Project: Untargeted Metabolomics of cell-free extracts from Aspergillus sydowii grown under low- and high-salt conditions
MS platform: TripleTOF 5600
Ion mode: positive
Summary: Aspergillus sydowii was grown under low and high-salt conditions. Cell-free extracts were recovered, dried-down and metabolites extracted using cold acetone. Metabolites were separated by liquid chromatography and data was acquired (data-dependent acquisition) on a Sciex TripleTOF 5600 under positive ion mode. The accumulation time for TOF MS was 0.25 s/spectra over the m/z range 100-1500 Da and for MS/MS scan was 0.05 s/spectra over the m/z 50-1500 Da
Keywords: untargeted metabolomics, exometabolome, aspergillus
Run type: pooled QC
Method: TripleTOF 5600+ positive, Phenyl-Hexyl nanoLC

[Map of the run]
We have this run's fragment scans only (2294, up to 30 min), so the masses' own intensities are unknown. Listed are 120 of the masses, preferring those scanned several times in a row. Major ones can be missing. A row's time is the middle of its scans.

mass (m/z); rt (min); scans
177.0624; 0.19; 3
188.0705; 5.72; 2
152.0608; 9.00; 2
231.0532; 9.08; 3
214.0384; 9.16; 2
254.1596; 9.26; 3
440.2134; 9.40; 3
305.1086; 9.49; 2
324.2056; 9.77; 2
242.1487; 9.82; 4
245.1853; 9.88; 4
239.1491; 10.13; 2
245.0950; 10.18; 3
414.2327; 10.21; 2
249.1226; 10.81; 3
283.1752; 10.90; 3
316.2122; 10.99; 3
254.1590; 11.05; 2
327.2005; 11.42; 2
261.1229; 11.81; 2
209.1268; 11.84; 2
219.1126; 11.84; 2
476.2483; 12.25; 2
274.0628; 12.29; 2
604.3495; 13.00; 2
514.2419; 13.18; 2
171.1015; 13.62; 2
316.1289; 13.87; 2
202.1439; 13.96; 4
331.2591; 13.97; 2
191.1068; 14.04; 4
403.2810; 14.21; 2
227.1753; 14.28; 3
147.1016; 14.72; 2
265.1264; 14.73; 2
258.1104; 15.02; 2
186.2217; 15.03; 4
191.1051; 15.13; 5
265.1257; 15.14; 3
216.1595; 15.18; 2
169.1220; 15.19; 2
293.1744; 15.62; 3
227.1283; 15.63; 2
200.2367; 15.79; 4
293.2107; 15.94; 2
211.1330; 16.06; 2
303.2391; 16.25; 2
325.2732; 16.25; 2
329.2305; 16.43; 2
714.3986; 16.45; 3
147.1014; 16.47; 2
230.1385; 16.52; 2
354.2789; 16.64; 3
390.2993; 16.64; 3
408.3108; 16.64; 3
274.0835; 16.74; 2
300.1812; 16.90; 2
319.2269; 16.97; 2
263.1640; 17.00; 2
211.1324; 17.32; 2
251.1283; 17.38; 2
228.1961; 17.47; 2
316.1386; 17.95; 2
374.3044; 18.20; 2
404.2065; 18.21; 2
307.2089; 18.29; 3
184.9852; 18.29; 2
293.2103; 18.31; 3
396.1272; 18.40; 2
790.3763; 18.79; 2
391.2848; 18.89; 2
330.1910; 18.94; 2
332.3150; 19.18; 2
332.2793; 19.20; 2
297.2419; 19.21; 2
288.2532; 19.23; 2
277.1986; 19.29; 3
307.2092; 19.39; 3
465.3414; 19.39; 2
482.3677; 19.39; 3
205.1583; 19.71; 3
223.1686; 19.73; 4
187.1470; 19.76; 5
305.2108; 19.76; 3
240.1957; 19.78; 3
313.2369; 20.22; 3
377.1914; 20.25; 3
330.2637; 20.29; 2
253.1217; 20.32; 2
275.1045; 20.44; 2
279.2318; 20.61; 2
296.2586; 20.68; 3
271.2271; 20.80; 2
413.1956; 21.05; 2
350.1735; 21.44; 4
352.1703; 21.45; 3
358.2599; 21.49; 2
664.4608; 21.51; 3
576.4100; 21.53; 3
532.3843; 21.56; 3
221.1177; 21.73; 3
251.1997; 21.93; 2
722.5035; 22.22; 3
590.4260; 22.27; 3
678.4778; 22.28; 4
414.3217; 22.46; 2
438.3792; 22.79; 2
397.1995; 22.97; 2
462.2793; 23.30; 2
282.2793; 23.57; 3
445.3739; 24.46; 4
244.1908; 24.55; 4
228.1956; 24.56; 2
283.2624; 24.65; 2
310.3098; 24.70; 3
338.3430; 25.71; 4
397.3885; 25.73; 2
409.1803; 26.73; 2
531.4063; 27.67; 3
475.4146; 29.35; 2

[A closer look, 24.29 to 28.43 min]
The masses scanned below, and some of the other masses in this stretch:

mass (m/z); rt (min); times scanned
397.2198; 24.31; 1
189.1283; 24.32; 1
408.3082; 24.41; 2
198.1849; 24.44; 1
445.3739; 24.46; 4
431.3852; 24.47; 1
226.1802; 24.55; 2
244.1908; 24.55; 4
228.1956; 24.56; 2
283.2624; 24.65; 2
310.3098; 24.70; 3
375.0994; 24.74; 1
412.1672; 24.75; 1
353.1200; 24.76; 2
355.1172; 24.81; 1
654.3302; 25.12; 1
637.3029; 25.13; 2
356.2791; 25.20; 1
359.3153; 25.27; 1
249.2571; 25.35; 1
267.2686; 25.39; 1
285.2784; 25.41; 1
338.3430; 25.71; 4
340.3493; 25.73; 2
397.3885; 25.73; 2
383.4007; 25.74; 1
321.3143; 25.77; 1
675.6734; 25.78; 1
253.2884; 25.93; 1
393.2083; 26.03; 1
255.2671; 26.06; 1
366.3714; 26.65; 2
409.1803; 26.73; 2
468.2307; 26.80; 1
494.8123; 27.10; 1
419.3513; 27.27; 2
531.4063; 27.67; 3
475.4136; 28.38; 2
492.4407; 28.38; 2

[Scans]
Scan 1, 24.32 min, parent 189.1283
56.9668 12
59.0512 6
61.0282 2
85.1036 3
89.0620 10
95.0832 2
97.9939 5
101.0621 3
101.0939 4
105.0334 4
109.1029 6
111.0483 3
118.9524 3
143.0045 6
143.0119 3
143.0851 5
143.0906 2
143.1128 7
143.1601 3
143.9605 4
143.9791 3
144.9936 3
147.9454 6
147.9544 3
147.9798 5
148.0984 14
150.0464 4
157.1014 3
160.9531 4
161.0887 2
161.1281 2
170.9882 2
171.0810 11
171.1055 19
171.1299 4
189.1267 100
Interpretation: Neutral losses: CH4O to 157.1014. By mass alone: 157.1014 C12H13+. No confident formula. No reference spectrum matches.

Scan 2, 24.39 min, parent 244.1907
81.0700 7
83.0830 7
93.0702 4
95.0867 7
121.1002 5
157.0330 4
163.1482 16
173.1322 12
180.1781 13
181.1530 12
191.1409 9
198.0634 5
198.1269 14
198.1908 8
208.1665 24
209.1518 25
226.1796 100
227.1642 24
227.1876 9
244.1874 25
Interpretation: Assigned ions: 227.1642 C13H23O3+, 226.1796 C13H24NO2+, 173.1322 C13H17+, 163.1482 C12H19+, 95.0867 C7H11+, 81.0700 C6H9+. Ion C13H26NO3+, likely [M+H]+ of C13H25NO3; structure open. Estimated probability 0.97.
Possible structures for C13H25NO3 [M+H]+ (probability): 0.31 N-Undecanoylglycine, CCCCCCCCCCC(=O)NCC(=O)O | 0.69 none of these

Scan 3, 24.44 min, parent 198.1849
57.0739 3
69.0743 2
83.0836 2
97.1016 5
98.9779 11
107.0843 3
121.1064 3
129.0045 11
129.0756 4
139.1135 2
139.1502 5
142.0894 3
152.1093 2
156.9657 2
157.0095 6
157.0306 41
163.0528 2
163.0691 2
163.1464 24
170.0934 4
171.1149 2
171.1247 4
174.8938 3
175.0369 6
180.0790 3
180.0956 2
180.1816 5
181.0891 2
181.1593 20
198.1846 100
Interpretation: Neutral losses: NH3 to 181.1593. Fragment formulas: 181.1593 C12H21O+, 97.1016 C7H13+. Best ion formula, uncertain: C12H24NO+.

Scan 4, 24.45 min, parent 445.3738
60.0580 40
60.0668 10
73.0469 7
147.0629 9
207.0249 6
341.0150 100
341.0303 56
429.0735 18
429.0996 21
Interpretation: Likely siloxane background ion. Estimated probability 0.95.

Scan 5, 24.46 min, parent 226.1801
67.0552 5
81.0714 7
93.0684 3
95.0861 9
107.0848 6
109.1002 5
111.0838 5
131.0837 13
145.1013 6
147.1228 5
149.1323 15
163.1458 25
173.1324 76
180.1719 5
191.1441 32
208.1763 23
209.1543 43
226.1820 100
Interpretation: Elutes with scan 2, and the two masses fit one molecule, C13H25NO3, as [M+H]+ there and [M+H-H2O]+ here. The ion is then C13H24NO2+.

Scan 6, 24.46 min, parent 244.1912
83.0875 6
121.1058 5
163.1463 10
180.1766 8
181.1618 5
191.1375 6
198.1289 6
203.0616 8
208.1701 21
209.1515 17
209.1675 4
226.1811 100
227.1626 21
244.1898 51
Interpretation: Neutral losses: H2O to 226.1811, 2 H2O to 208.1701. Assigned ions: 226.1811 C13H24NO2+, 208.1701 C13H22NO+. Ion C13H26NO3+, likely [M+H]+ of C13H25NO3; structure open. Estimated probability 0.82.
Possible structures for C13H25NO3 [M+H]+ (probability): 0.14 N-Undecanoylglycine, CCCCCCCCCCC(=O)NCC(=O)O | 0.86 none of these

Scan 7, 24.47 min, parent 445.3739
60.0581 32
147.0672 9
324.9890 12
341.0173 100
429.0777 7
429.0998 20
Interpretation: Likely siloxane background ion. Estimated probability 0.95.

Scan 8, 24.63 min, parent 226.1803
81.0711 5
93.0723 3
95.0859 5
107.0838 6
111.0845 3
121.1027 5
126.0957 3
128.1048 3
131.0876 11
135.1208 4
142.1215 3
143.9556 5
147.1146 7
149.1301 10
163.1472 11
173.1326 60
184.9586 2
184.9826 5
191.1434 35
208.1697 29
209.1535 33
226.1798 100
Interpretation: This mass peaks at the same time as that of scan 2, and the two masses fit one molecule, C13H25NO3, as [M+H]+ there and [M+H-H2O]+ here. That would make the ion C13H24NO2+.

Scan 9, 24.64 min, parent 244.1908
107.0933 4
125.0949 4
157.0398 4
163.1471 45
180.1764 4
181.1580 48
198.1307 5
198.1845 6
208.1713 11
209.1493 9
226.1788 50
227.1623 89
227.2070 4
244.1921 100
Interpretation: Neutral losses: 2 H2O to 208.1713. Ion C13H26NO3+, likely [M+H]+ of C13H25NO3; structure open. This scan alone may not settle the call. Estimated probability 0.77.
Possible structures for C13H25NO3 [M+H]+ (probability): 0.12 N-Undecanoylglycine, CCCCCCCCCCC(=O)NCC(=O)O | 0.88 none of these

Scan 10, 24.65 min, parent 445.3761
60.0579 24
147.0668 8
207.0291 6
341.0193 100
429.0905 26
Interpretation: Likely siloxane background ion. Estimated probability 0.95.

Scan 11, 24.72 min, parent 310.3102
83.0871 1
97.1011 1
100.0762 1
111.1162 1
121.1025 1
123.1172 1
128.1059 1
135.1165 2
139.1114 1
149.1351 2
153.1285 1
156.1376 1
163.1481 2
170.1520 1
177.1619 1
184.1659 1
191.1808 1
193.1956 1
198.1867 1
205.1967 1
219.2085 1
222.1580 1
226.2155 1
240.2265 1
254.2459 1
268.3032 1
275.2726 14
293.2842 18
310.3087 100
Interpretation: Fragments: 293.2842 C20H37O+, 275.2726 C20H35+. Composition C20H40NO+; not identified further. Estimated probability 0.99.

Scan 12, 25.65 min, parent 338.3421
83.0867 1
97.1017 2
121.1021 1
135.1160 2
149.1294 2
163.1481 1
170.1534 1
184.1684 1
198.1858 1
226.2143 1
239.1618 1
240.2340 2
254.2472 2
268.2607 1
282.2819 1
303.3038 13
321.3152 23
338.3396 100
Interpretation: Composition C22H44NO+; not identified further. Estimated probability 1.00.

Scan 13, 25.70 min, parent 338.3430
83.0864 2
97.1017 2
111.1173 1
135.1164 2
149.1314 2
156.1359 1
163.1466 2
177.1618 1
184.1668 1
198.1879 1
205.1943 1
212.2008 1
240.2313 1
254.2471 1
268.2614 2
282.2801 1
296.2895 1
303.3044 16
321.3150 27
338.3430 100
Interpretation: Assigned ions: 321.3150 C22H41O+, 303.3044 C22H39+. Composition C22H44NO+; not identified further. Estimated probability 1.00.

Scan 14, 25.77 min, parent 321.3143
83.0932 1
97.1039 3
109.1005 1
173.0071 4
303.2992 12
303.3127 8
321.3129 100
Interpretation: Best ion formula, uncertain: C22H41O+. Another ion of the same compound would help confirm this.

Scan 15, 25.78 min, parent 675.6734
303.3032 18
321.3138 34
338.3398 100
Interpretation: Composition C44H87N2O2+; not identified further. Estimated probability 0.98.

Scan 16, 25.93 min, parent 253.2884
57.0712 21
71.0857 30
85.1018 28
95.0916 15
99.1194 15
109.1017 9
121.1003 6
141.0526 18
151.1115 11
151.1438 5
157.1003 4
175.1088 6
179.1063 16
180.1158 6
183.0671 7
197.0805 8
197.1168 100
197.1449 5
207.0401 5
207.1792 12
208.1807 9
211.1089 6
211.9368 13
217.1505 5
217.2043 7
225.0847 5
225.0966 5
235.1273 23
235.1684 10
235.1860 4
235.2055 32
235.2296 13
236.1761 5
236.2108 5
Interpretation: Assigned product ions: 85.1018 C6H13+, 71.0857 C5H11+. Best ion formula, uncertain: C18H37+.

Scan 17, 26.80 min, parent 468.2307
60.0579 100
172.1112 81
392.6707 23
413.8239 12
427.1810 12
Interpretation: Tentative formulas, best first: C26H34N3O3S+ 0.13. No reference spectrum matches.

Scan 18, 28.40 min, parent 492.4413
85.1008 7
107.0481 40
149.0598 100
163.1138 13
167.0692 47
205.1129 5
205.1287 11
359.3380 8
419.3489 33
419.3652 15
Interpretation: Composition C31H58NO3+; not identified further. Another ion of the same compound would help confirm this. Estimated probability 0.97.

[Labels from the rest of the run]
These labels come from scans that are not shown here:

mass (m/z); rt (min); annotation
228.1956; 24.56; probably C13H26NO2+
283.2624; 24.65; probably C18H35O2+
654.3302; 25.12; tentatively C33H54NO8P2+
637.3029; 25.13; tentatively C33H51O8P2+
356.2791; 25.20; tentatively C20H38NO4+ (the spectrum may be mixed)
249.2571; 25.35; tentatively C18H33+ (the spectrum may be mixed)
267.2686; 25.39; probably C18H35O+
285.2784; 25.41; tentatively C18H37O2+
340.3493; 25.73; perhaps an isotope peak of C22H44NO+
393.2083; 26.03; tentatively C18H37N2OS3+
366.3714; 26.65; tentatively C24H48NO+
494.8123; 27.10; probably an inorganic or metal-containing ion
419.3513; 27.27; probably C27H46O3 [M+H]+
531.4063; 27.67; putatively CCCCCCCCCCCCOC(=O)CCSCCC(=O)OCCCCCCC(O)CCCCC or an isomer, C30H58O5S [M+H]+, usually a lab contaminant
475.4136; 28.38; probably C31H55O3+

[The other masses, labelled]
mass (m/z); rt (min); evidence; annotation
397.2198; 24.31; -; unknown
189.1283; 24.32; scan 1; unknown
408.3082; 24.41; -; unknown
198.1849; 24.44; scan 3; tentatively C12H24NO+
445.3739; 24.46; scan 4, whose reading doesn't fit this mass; unknown
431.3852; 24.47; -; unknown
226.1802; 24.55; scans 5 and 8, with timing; probably [M+H-H2O]+ of the molecule that gives 244.1908 (C13H25NO3)
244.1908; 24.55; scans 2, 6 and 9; probably C13H25NO3 [M+H]+
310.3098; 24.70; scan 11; C20H40NO+
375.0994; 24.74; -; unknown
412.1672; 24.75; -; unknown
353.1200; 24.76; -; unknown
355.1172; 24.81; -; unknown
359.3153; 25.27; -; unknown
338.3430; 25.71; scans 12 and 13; C22H44NO+
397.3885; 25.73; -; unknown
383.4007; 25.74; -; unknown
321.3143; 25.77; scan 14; tentatively C22H41O+
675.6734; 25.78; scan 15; C44H87N2O2+
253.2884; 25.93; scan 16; tentatively C18H37+
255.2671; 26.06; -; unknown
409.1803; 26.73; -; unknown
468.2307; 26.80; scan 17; unknown
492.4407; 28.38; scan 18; probably C31H58NO3+

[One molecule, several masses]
- At 24.55 min, 2 masses probably come from one molecule, C13H25NO3: 244.1908 [M+H]+ and 226.1802 [M+H-H2O]+.